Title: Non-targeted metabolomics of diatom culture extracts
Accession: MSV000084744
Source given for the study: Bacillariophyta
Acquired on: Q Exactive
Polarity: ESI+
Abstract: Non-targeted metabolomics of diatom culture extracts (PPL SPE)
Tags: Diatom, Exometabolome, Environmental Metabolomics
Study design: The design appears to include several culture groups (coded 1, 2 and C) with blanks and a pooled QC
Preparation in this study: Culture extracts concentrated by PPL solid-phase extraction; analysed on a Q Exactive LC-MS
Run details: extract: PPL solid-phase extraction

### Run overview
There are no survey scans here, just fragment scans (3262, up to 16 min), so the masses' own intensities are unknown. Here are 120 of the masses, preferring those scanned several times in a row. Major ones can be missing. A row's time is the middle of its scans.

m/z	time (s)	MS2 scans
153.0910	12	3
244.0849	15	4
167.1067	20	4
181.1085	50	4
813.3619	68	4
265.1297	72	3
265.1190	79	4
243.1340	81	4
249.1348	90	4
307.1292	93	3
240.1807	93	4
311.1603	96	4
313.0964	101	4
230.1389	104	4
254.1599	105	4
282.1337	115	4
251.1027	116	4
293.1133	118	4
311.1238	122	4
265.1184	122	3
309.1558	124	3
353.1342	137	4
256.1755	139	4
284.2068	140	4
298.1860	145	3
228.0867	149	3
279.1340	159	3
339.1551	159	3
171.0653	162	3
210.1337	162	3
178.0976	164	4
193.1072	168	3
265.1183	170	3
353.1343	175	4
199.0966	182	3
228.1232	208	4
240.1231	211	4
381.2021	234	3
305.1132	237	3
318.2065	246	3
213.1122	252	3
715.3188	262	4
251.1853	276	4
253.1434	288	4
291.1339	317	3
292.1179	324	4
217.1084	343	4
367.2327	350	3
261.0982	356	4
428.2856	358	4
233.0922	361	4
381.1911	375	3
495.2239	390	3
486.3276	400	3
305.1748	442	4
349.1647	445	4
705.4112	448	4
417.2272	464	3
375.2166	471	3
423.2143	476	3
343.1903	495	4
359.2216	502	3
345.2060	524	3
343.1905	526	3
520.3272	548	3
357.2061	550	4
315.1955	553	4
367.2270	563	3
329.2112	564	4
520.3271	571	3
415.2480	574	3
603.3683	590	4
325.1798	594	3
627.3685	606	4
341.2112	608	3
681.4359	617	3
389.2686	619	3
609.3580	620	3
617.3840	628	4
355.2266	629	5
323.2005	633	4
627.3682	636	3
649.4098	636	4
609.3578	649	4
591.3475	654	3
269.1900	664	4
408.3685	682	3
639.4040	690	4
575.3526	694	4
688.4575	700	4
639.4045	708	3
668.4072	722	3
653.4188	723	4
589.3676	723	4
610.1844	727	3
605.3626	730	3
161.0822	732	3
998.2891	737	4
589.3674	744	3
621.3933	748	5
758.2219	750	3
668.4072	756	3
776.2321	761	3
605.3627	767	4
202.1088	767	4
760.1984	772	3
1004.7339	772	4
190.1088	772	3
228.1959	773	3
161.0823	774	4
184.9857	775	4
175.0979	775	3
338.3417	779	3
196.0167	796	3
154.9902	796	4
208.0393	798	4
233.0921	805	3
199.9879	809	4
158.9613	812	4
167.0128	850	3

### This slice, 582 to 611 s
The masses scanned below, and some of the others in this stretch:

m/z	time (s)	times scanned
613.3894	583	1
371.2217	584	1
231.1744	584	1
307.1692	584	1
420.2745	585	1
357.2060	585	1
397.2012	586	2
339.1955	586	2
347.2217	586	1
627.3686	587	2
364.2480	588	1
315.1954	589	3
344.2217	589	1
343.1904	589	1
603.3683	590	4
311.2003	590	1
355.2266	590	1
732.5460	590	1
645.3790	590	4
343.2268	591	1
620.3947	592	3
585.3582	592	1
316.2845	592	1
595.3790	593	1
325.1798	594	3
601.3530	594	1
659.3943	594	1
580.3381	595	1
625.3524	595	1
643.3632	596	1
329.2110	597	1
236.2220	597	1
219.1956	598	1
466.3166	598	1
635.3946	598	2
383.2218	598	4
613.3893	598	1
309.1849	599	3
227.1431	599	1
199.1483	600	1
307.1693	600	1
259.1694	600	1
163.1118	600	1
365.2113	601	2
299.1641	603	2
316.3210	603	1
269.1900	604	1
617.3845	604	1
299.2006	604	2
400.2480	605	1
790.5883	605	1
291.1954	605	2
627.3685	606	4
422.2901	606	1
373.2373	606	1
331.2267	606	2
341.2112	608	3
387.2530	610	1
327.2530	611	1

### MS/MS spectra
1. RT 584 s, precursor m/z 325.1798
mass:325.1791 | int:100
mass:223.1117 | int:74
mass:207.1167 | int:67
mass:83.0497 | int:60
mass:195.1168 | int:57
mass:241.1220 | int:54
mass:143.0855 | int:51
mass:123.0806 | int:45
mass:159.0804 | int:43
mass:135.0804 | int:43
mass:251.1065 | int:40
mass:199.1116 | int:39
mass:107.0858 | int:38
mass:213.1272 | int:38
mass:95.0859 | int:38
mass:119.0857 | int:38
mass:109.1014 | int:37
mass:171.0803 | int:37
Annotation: The ion is C21H25O3+. This scan alone may not settle the call.
Peak assignments:
- 83.0497: C5H7O+
- 95.0859: C7H11+
- 107.0858: C8H11+
- 109.1014: C8H13+
- 119.0857: C9H11+
- 143.0855: C11H11+
- 159.0804: C11H11O+
- 171.0803: C12H11O+
- 195.1168: C15H15+
- 199.1116: C14H15O+
- 207.1167: C16H15+
- 213.1272: C15H17O+
- 223.1117: C16H15O+
- 241.1220: C16H17O2+ (loss of C5H8O)
- 251.1065: C17H15O2+ (loss of C4H10O)
- 325.1791: precursor

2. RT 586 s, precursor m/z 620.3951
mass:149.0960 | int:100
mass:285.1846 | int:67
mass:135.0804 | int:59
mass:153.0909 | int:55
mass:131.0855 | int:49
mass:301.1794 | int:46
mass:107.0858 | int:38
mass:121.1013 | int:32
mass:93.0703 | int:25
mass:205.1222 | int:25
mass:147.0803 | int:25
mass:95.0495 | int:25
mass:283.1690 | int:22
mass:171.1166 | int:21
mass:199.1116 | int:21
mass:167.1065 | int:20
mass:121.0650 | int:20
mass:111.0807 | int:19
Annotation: Tentative composition C38H54NO6+.
Peak assignments:
- 93.0703: C7H9+
- 95.0495: C6H7O+
- 107.0858: C8H11+
- 111.0807: C7H11O+
- 121.0650: C8H9O+
- 131.0855: C10H11+
- 147.0803: C10H11O+
- 153.0909: C9H13O2+
- 167.1065: C10H15O2+
- 171.1166: C13H15+
- 199.1116: C14H15O+
- 205.1222: C13H17O2+
- 283.1690: C19H23O2+
- 285.1846: C19H25O2+
- 301.1794: C19H25O3+

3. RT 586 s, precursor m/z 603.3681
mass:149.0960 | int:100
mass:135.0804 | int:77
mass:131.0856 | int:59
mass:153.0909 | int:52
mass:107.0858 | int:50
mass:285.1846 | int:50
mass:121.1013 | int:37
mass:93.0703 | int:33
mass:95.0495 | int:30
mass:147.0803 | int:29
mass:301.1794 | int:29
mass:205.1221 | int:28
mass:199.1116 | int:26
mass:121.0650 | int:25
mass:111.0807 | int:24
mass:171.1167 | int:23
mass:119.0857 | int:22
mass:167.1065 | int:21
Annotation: Tentative composition C38H51O6+. This ion alone may not settle the call.
Peak assignments:
- 93.0703: C7H9+
- 95.0495: C6H7O+
- 107.0858: C8H11+
- 111.0807: C7H11O+
- 119.0857: C9H11+
- 121.0650: C8H9O+
- 131.0856: C10H11+
- 147.0803: C10H11O+
- 153.0909: C9H13O2+
- 167.1065: C10H15O2+
- 171.1167: C13H15+
- 199.1116: C14H15O+
- 205.1221: C13H17O2+
- 285.1846: C19H25O2+
- 301.1794: C19H25O3+

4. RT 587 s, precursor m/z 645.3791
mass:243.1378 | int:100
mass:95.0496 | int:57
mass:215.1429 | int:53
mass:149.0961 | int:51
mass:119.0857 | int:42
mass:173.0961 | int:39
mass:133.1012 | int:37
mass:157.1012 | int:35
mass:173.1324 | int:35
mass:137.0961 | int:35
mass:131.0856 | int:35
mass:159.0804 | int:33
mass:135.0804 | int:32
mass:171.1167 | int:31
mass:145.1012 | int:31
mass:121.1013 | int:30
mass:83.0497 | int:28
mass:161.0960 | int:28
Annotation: Tentative composition C40H53O7+.
Peak assignments:
- 83.0497: C5H7O+
- 95.0496: C6H7O+
- 119.0857: C9H11+
- 131.0856: C10H11+
- 137.0961: C9H13O+
- 157.1012: C12H13+
- 159.0804: C11H11O+
- 161.0960: C11H13O+
- 171.1167: C13H15+
- 173.0961: C12H13O+
- 173.1324: C13H17+
- 215.1429: C15H19O+
- 243.1378: C16H19O2+

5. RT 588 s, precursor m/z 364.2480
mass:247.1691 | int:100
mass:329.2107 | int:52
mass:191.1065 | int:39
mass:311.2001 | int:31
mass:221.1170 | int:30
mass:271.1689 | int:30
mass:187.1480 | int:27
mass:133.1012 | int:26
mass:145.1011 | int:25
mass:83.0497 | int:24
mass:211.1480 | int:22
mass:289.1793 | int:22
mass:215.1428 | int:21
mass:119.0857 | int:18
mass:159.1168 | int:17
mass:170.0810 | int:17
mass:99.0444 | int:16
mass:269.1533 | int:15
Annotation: The ion is C21H34NO4+.
Peak assignments:
- 83.0497: C5H7O+
- 99.0444: C5H7O2+
- 119.0857: C9H11+
- 159.1168: C12H15+
- 170.0810: C8H12NO3+
- 187.1480: C14H19+
- 191.1065: C12H15O2+
- 215.1428: C15H19O+
- 221.1170: C13H17O3+
- 247.1691: C16H23O2+
- 269.1533: C18H21O2+
- 271.1689: C18H23O2+
- 289.1793: C18H25O3+ (loss of C3H9NO)
- 311.2001: C21H27O2+ (loss of 2 H2O + NH3)
- 329.2107: C21H29O3+ (loss of H2O + NH3)

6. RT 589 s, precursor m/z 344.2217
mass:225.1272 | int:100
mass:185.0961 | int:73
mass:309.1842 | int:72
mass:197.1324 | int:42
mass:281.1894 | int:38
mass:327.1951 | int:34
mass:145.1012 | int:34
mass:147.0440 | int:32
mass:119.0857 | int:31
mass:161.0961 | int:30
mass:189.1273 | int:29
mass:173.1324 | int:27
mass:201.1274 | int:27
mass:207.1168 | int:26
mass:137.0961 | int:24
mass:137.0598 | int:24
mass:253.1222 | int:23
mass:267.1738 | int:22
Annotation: Likely calcium adduct ion: CaC15H34N3O3+.

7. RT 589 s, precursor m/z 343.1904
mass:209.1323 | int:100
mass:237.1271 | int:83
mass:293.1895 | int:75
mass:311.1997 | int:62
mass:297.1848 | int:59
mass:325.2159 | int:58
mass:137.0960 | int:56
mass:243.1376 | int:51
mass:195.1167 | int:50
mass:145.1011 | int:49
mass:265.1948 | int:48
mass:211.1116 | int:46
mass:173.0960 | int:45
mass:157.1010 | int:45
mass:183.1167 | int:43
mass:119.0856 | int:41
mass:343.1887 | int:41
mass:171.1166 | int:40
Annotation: The ion is C21H27O4+.
Peak assignments:
- 119.0856: C9H11+
- 137.0960: C9H13O+
- 157.1010: C12H13+
- 171.1166: C13H15+
- 173.0960: C12H13O+
- 183.1167: C14H15+
- 195.1167: C15H15+
- 209.1323: C16H17+
- 211.1116: C15H15O+
- 237.1271: C17H17O+
- 243.1376: C16H19O2+
- 265.1948: C20H25+ (loss of CH2O4)
- 297.1848: C20H25O2+ (loss of CH2O2)
- 343.1887: precursor

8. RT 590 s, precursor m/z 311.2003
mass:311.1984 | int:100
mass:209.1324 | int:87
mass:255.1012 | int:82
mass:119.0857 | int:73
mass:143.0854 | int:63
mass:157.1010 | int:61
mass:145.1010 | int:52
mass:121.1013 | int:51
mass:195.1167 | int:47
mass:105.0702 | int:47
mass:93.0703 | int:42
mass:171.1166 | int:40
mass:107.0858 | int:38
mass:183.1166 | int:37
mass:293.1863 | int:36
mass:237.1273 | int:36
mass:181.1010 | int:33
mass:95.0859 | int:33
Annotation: Small ions: 171.1166 C13H15+, 157.1010 C12H13+, 143.0854 C11H11+, 119.0857 C9H11+, 107.0858 C8H11+, 105.0702 C8H9+, 95.0859 C7H11+, 93.0703 C7H9+. No confident formula. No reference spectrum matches.

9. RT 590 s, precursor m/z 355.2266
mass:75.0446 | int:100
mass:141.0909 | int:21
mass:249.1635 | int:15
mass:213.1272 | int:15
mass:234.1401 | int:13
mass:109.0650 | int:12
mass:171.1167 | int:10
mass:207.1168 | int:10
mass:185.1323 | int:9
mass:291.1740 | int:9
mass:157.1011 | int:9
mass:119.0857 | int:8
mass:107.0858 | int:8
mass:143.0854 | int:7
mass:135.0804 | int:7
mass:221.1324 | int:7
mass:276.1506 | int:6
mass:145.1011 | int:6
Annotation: The ion is C23H31O3+.
Peak assignments:
- 75.0446: C3H7O2+
- 107.0858: C8H11+
- 109.0650: C7H9O+
- 119.0857: C9H11+
- 141.0909: C8H13O2+
- 143.0854: C11H11+
- 157.1011: C12H13+
- 171.1167: C13H15+
- 185.1323: C14H17+
- 207.1168: C16H15+
- 213.1272: C15H17O+
- 221.1324: C17H17+
- 234.1401: C18H18+•
- 249.1635: C19H21+
- 291.1740: C21H23O+

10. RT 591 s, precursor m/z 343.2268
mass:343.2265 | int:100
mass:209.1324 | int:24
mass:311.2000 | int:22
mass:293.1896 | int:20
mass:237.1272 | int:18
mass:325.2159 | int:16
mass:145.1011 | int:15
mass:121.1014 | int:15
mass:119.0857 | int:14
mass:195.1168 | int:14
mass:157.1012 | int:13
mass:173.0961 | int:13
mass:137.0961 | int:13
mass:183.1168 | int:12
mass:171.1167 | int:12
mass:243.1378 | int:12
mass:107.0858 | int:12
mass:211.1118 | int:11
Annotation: The ion is C22H31O3+.
Peak assignments:
- 107.0858: C8H11+
- 119.0857: C9H11+
- 137.0961: C9H13O+
- 157.1012: C12H13+
- 171.1167: C13H15+
- 173.0961: C12H13O+
- 183.1168: C14H15+
- 195.1168: C15H15+
- 209.1324: C16H17+
- 211.1118: C15H15O+
- 243.1378: C16H19O2+
- 293.1896: C21H25O+
- 311.2000: C21H27O2+ (loss of CH4O)
- 325.2159: C22H29O2+ (loss of H2O)
- 343.2265: precursor

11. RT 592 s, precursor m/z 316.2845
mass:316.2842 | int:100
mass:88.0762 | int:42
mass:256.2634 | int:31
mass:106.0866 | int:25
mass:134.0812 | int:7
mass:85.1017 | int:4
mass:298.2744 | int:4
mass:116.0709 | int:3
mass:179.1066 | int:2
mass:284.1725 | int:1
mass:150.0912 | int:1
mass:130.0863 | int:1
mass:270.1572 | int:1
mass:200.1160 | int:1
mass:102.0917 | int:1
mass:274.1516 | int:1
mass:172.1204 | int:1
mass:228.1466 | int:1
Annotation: The ion is C18H38NO3+.
Peak assignments:
- 85.1017: C6H13+
- 88.0762: C4H10NO+
- 106.0866: C4H12NO2+
- 116.0709: C5H10NO2+
- 134.0812: C5H12NO3+
- 256.2634: C16H34NO+ (loss of C2H4O2)
- 298.2744: C18H36NO2+ (loss of H2O)
- 316.2842: precursor

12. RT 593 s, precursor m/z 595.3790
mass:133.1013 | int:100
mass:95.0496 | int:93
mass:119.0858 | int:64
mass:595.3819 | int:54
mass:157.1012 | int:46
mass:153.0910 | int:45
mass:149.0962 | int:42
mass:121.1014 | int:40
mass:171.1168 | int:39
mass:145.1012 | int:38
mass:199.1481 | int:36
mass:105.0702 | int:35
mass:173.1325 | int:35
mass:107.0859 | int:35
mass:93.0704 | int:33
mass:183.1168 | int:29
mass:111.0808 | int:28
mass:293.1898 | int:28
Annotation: Tentative composition C40H51O4+.
Peak assignments:
- 93.0704: C7H9+
- 95.0496: C6H7O+
- 105.0702: C8H9+
- 107.0859: C8H11+
- 111.0808: C7H11O+
- 119.0858: C9H11+
- 153.0910: C9H13O2+
- 157.1012: C12H13+
- 171.1168: C13H15+
- 173.1325: C13H17+
- 183.1168: C14H15+
- 199.1481: C15H19+
- 293.1898: C21H25O+
- 595.3819: precursor

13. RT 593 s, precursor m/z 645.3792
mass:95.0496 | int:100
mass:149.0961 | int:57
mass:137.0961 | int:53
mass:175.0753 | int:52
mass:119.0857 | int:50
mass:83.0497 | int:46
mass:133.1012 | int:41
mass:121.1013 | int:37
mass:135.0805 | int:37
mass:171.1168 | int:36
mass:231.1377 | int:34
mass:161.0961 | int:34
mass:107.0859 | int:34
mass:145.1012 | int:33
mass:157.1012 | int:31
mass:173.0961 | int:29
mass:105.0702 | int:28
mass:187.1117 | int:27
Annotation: Tentative composition C40H53O7+.
Peak assignments:
- 83.0497: C5H7O+
- 95.0496: C6H7O+
- 105.0702: C8H9+
- 107.0859: C8H11+
- 119.0857: C9H11+
- 137.0961: C9H13O+
- 157.1012: C12H13+
- 161.0961: C11H13O+
- 171.1168: C13H15+
- 173.0961: C12H13O+
- 175.0753: C11H11O2+
- 187.1117: C13H15O+
- 231.1377: C15H19O2+

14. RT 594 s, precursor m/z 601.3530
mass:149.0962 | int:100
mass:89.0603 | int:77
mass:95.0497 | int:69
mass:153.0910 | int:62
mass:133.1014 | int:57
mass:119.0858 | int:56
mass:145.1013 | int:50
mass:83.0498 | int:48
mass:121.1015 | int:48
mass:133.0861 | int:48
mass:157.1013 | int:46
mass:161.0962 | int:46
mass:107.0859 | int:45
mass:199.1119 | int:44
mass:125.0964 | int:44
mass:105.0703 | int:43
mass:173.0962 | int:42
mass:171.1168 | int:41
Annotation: Tentative composition C38H49O6+. This spectrum alone may not be enough to confirm it.
Possible structures for C19H24O3 [2M+H]+ (probability):
- 26% Testolactone, CC12CCC3C(CCC4=CC(=O)C=CC43C)C1CCC(=O)O2
- 11% 14-Hydroxyandrosta-1,4-diene-3,17-dione, CC12C=CC(=O)C=C1CCC1C2CCC2(C)C(=O)CCC12O
- 10% CC12C=CC(=O)C=C1CCC1C2C(O)CC2(C)C(=O)CCC12
- 6% CC12C=CC(=O)C=C1CCC1C2CC(O)C2(C)C(=O)CCC12
- 5% 9alpha-hydroxyandrosta-1,4-diene-3,17-dione, CC12CCC3(O)C(CCC4=CC(=O)C=CC43C)C1CCC2=O
- 42% something else
Peak assignments:
- 83.0498: C5H7O+
- 95.0497: C6H7O+
- 105.0703: C8H9+
- 107.0859: C8H11+
- 119.0858: C9H11+
- 125.0964: C8H13O+
- 153.0910: C9H13O2+
- 157.1013: C12H13+
- 161.0962: C11H13O+
- 171.1168: C13H15+
- 173.0962: C12H13O+
- 199.1119: C14H15O+

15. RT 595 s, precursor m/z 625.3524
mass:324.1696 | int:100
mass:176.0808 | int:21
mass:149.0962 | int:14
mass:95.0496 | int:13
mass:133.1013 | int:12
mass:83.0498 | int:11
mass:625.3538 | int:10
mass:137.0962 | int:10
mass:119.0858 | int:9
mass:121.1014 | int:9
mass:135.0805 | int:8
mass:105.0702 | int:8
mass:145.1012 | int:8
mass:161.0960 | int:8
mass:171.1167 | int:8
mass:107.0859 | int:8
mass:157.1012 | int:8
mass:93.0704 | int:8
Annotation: Tentative composition C38H50NaO6+. This ion alone may not settle the call.
Peak assignments:
- 83.0498: C5H7O+
- 93.0704: C7H9+
- 95.0496: C6H7O+
- 105.0702: C8H9+
- 107.0859: C8H11+
- 119.0858: C9H11+
- 137.0962: C9H13O+
- 157.1012: C12H13+
- 161.0960: C11H13O+
- 171.1167: C13H15+
- 324.1696: C19H25NaO3+•
- 625.3538: precursor

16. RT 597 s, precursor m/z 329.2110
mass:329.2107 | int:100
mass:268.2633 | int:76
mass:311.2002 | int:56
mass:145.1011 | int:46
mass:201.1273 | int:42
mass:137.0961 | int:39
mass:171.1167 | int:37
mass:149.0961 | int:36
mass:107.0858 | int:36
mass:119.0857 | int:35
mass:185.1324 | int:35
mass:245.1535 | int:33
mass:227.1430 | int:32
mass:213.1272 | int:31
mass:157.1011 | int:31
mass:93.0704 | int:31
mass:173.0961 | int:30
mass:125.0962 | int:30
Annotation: The ion is C21H29O3+.
Possible structures for C21H28O3 [M+H]+ (probability):
- 6% CC(C=CC=C(C)C=CC1=C(C)C(C=O)C(O)CC1(C)C)=CC=O
- 5% CC(C=CC1=C(C)C(=O)C(=CO)CC1(C)C)=CC=CC(C)=CCO
- 89% something else
Peak assignments:
- 93.0704: C7H9+
- 107.0858: C8H11+
- 119.0857: C9H11+
- 125.0962: C8H13O+
- 137.0961: C9H13O+
- 157.1011: C12H13+
- 171.1167: C13H15+
- 173.0961: C12H13O+
- 185.1324: C14H17+
- 201.1273: C14H17O+
- 213.1272: C15H17O+
- 227.1430: C16H19O+
- 245.1535: C16H21O2+ (loss of C5H8O)
- 311.2002: C21H27O2+ (loss of H2O)
- 329.2107: precursor

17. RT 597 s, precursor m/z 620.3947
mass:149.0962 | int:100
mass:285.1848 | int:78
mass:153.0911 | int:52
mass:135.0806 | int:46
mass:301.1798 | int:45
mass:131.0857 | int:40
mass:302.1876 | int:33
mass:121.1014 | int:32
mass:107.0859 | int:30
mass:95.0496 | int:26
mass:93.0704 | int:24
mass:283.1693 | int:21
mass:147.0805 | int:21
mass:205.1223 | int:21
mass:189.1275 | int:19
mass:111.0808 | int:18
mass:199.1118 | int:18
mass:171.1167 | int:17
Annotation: Tentative composition C38H54NO6+.
Peak assignments:
- 93.0704: C7H9+
- 95.0496: C6H7O+
- 107.0859: C8H11+
- 111.0808: C7H11O+
- 131.0857: C10H11+
- 147.0805: C10H11O+
- 153.0911: C9H13O2+
- 171.1167: C13H15+
- 189.1275: C13H17O+
- 199.1118: C14H15O+
- 205.1223: C13H17O2+
- 283.1693: C19H23O2+
- 285.1848: C19H25O2+
- 301.1798: C19H25O3+
- 302.1876: C19H26O3+•

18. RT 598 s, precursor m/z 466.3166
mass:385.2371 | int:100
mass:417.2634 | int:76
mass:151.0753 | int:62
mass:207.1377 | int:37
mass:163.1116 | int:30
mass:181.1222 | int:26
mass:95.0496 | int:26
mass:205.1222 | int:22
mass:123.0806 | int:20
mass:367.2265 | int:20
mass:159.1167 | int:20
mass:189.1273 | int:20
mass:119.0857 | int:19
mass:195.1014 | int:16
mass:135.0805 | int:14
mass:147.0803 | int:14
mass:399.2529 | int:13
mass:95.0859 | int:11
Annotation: The ion is C26H44NO6+.
Peak assignments:
- 95.0496: C6H7O+
- 95.0859: C7H11+
- 119.0857: C9H11+
- 147.0803: C10H11O+
- 151.0753: C9H11O2+
- 159.1167: C12H15+
- 163.1116: C11H15O+
- 181.1222: C11H17O2+
- 189.1273: C13H17O+
- 195.1014: C11H15O3+
- 205.1222: C13H17O2+
- 207.1377: C13H19O2+
- 367.2265: C24H31O3+
- 385.2371: C24H33O4+
- 399.2529: C25H35O4+
- 417.2634: C25H37O5+

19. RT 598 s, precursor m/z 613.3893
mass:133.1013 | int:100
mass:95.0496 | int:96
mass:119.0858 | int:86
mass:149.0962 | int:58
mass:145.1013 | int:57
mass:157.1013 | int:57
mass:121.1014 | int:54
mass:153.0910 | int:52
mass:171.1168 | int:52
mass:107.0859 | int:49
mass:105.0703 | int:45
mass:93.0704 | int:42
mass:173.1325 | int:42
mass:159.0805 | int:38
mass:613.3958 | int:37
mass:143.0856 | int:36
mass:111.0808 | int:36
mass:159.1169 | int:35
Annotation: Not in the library, but it fragments like Astaxanthin (CC(C=CC=C(C)C=CC1C(C)C(=O)C(=O)CC1(C)C)=CC=CC=C(C)C=CC=C(C)C=CC1C(C)C(=O)C(=O)CC1(C)C) offset by +15.9949 = +O. Formula C40H52O5, [M+H]+. Treat the relationship as a lead only.
Peak assignments:
- 93.0704: C7H9+
- 95.0496: C6H7O+
- 105.0703: C8H9+
- 107.0859: C8H11+
- 111.0808: C7H11O+
- 119.0858: C9H11+
- 143.0856: C11H11+
- 153.0910: C9H13O2+
- 157.1013: C12H13+
- 159.0805: C11H11O+
- 159.1169: C12H15+
- 171.1168: C13H15+
- 173.1325: C13H17+
- 613.3958: precursor

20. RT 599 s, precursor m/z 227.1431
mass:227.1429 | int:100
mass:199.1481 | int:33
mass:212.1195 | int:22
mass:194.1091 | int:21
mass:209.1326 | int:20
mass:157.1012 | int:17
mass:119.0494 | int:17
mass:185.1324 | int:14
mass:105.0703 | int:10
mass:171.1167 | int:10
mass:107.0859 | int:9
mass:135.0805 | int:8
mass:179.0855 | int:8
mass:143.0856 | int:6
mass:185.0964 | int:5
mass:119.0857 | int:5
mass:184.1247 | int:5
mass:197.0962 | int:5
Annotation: The ion is C16H19O+.
Peak assignments:
- 105.0703: C8H9+
- 107.0859: C8H11+
- 119.0494: C8H7O+
- 119.0857: C9H11+
- 143.0856: C11H11+ (loss of C5H8O)
- 157.1012: C12H13+ (loss of C4H6O)
- 171.1167: C13H15+ (loss of C3H4O)
- 179.0855: C14H11+
- 184.1247: C14H16+•
- 185.0964: C13H13O+ (loss of C3H6)
- 185.1324: C14H17+ (loss of C2H2O)
- 194.1091: C15H14+•
- 197.0962: C14H13O+ (loss of C2H6)
- 199.1481: C15H19+ (loss of CO)
- 209.1326: C16H17+ (loss of H2O)
- 212.1195: C15H16O+•
- 227.1429: precursor

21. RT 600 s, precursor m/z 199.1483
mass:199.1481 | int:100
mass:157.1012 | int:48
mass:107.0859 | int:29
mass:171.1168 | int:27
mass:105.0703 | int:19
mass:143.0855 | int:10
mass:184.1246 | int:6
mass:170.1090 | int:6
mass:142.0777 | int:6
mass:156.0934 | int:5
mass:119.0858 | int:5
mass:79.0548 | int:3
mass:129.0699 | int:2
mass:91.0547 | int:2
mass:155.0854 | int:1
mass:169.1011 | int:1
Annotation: The ion is C15H19+.
Peak assignments:
- 79.0548: C6H7+
- 105.0703: C8H9+ (loss of C7H10)
- 107.0859: C8H11+ (loss of C7H8)
- 119.0858: C9H11+ (loss of C6H8)
- 129.0699: C10H9+ (loss of C5H10)
- 142.0777: C11H10+•
- 143.0855: C11H11+ (loss of C4H8)
- 156.0934: C12H12+•
- 157.1012: C12H13+ (loss of C3H6)
- 170.1090: C13H14+•
- 171.1168: C13H15+ (loss of C2H4)
- 184.1246: C14H16+•
- 199.1481: precursor

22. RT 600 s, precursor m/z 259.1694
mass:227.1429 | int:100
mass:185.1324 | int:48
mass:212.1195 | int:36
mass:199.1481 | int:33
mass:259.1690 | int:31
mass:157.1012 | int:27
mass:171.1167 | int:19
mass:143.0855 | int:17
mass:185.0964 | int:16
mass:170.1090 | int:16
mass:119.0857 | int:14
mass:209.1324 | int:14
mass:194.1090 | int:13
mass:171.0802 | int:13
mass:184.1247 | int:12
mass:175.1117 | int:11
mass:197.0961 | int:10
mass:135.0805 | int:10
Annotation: The ion is C17H23O2+.
Peak assignments:
- 119.0857: C9H11+
- 143.0855: C11H11+
- 157.1012: C12H13+
- 170.1090: C13H14+•
- 171.0802: C12H11O+ (loss of C5H12O)
- 171.1167: C13H15+ (loss of C4H8O2)
- 175.1117: C12H15O+ (loss of C5H8O)
- 184.1247: C14H16+•
- 185.0964: C13H13O+ (loss of C4H10O)
- 185.1324: C14H17+ (loss of C3H6O2)
- 194.1090: C15H14+•
- 197.0961: C14H13O+
- 199.1481: C15H19+ (loss of C2H4O2)
- 209.1324: C16H17+
- 212.1195: C15H16O+•
- 227.1429: C16H19O+ (loss of CH4O)
- 259.1690: precursor

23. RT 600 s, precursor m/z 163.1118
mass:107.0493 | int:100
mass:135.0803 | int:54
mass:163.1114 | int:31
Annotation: The ion is C11H15O+.
Peak assignments:
- 107.0493: C7H7O+ (loss of C4H8)
- 163.1114: precursor

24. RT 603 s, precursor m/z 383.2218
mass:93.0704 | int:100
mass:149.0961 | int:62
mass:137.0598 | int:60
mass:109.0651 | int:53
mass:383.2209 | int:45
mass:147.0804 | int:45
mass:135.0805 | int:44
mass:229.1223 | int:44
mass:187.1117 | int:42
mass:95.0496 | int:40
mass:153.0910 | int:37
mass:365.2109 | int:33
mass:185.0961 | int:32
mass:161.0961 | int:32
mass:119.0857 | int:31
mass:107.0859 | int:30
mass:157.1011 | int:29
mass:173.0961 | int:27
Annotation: The ion is C24H31O4+.
Peak assignments:
- 93.0704: C7H9+
- 95.0496: C6H7O+
- 107.0859: C8H11+
- 109.0651: C7H9O+
- 119.0857: C9H11+
- 137.0598: C8H9O2+
- 147.0804: C10H11O+
- 153.0910: C9H13O2+
- 157.1011: C12H13+
- 161.0961: C11H13O+
- 173.0961: C12H13O+
- 185.0961: C13H13O+
- 187.1117: C13H15O+
- 229.1223: C15H17O2+
- 365.2109: C24H29O3+ (loss of H2O)
- 383.2209: precursor

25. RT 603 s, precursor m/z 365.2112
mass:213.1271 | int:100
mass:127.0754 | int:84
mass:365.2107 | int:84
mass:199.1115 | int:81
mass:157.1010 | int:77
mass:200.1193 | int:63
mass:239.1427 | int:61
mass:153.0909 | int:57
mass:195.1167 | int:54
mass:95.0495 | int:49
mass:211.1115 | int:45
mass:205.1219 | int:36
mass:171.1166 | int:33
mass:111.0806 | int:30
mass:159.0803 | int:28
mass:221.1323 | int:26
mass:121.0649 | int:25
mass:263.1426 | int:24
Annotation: The ion is C24H29O3+.
Peak assignments:
- 95.0495: C6H7O+
- 111.0806: C7H11O+
- 121.0649: C8H9O+
- 127.0754: C7H11O2+
- 153.0909: C9H13O2+
- 157.1010: C12H13+
- 159.0803: C11H11O+
- 171.1166: C13H15+
- 195.1167: C15H15+
- 199.1115: C14H15O+
- 200.1193: C14H16O+•
- 205.1219: C13H17O2+
- 211.1115: C15H15O+
- 213.1271: C15H17O+
- 221.1323: C17H17+
- 239.1427: C17H19O+
- 263.1426: C19H19O+
- 365.2107: precursor

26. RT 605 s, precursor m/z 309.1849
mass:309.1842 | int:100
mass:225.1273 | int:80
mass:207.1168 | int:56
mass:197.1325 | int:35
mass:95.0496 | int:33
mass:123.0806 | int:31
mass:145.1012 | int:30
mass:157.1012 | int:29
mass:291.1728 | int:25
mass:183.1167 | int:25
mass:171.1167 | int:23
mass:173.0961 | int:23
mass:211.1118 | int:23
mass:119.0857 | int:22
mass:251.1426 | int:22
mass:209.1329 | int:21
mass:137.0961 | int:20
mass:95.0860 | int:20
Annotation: The ion is C21H25O2+.
Peak assignments:
- 95.0496: C6H7O+
- 95.0860: C7H11+
- 119.0857: C9H11+
- 137.0961: C9H13O+
- 157.1012: C12H13+
- 171.1167: C13H15+
- 173.0961: C12H13O+
- 183.1167: C14H15+
- 197.1325: C15H17+
- 207.1168: C16H15+
- 209.1329: C16H17+
- 211.1118: C15H15O+ (loss of C6H10O)
- 225.1273: C16H17O+ (loss of C5H8O)
- 251.1426: C18H19O+ (loss of C3H6O)
- 309.1842: precursor

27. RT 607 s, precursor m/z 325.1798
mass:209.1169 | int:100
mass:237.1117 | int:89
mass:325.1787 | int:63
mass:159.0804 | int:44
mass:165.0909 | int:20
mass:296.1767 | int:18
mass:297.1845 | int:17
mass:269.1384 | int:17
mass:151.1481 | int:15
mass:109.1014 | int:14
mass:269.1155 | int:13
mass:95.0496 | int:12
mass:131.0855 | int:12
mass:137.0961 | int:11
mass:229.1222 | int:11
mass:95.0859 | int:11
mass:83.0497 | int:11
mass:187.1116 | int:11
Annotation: Tentative composition C21H25O3+.
Peak assignments:
- 83.0497: C5H7O+
- 95.0496: C6H7O+
- 95.0859: C7H11+
- 109.1014: C8H13+
- 131.0855: C10H11+
- 137.0961: C9H13O+
- 151.1481: C11H19+
- 159.0804: C11H11O+
- 165.0909: C10H13O2+
- 187.1116: C13H15O+
- 209.1169: C12H17O3+
- 229.1222: C15H17O2+ (loss of C6H8O)
- 296.1767: C20H24O2+•
- 297.1845: C20H25O2+ (loss of CO)
- 325.1787: precursor

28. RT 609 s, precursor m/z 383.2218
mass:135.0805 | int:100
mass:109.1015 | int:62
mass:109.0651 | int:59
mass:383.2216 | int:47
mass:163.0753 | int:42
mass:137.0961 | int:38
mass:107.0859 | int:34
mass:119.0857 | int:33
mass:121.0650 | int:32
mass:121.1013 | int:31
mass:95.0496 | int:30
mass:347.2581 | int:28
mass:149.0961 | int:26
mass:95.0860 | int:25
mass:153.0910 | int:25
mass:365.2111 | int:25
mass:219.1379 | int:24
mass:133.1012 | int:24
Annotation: The ion is C24H31O4+.
Peak assignments:
- 95.0496: C6H7O+
- 95.0860: C7H11+
- 107.0859: C8H11+
- 109.0651: C7H9O+
- 109.1015: C8H13+
- 119.0857: C9H11+
- 121.0650: C8H9O+
- 137.0961: C9H13O+
- 153.0910: C9H13O2+
- 163.0753: C10H11O2+
- 219.1379: C14H19O2+
- 365.2111: C24H29O3+ (loss of H2O)
- 383.2216: precursor

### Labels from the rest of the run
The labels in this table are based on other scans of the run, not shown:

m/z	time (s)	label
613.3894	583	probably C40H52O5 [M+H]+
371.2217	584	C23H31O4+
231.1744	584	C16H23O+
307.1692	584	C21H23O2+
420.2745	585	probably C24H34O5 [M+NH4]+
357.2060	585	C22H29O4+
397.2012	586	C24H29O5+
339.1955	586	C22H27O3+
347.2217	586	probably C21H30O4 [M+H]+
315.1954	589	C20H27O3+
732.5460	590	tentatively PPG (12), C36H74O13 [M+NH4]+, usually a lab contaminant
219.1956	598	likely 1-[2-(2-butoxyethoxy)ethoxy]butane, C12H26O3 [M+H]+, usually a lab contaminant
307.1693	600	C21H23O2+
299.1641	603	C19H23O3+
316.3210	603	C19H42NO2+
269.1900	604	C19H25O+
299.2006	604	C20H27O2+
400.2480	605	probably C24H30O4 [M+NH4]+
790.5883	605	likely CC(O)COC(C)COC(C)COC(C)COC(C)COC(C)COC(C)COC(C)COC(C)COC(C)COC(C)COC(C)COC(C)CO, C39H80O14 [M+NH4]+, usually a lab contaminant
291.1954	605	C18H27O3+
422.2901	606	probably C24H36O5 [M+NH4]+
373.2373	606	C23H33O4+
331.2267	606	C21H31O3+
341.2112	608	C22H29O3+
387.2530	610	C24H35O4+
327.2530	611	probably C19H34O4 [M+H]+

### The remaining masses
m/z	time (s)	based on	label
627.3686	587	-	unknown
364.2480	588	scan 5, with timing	probably [M+NH4]+ of the molecule that gives 347.2217 (C21H30O4)
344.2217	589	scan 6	probably a calcium adduct ion
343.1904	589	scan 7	C21H27O4+
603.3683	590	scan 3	tentatively C38H51O6+
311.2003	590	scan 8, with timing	probably [M+H-2H2O]+ of the molecule that gives 347.2217 (C21H30O4)
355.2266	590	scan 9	C23H31O3+
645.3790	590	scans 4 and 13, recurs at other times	tentatively C40H53O7+ (perhaps background, or a peak's tail)
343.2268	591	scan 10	C22H31O3+
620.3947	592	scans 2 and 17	tentatively C38H54NO6+
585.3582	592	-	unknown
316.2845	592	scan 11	C18H38NO3+
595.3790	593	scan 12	tentatively C40H51O4+
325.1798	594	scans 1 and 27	probably C21H25O3+
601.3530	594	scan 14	tentatively C38H49O6+
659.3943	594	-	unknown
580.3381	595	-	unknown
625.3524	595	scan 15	tentatively C38H50NaO6+
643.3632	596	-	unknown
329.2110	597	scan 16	C21H29O3+
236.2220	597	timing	probably [M+NH4]+ of the molecule that gives 219.1956 (likely 1-[2-(2-butoxyethoxy)ethoxy]butane), usually a lab contaminant
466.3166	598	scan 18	C26H44NO6+
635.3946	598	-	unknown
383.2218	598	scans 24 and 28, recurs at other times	C24H31O4+ (perhaps background, or a peak's tail)
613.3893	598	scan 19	probably C40H52O5 [M+H]+
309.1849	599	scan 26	C21H25O2+
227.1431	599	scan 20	C16H19O+
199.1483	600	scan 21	C15H19+
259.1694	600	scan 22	C17H23O2+
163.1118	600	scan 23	C11H15O+
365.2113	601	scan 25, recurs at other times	C24H29O3+ (perhaps background, or a peak's tail)
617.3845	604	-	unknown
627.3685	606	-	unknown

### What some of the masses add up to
- At 586 s, 3 masses probably come from one molecule, C21H30O4: 347.2217 [M+H]+, 364.2480 [M+NH4]+ and 311.2003 [M+H-2H2O]+.
- At 598 s, 2 masses probably come from one molecule, likely 1-[2-(2-butoxyethoxy)ethoxy]butane (C12H26O3), usually a lab contaminant: 219.1956 [M+H]+ and 236.2220 [M+NH4]+.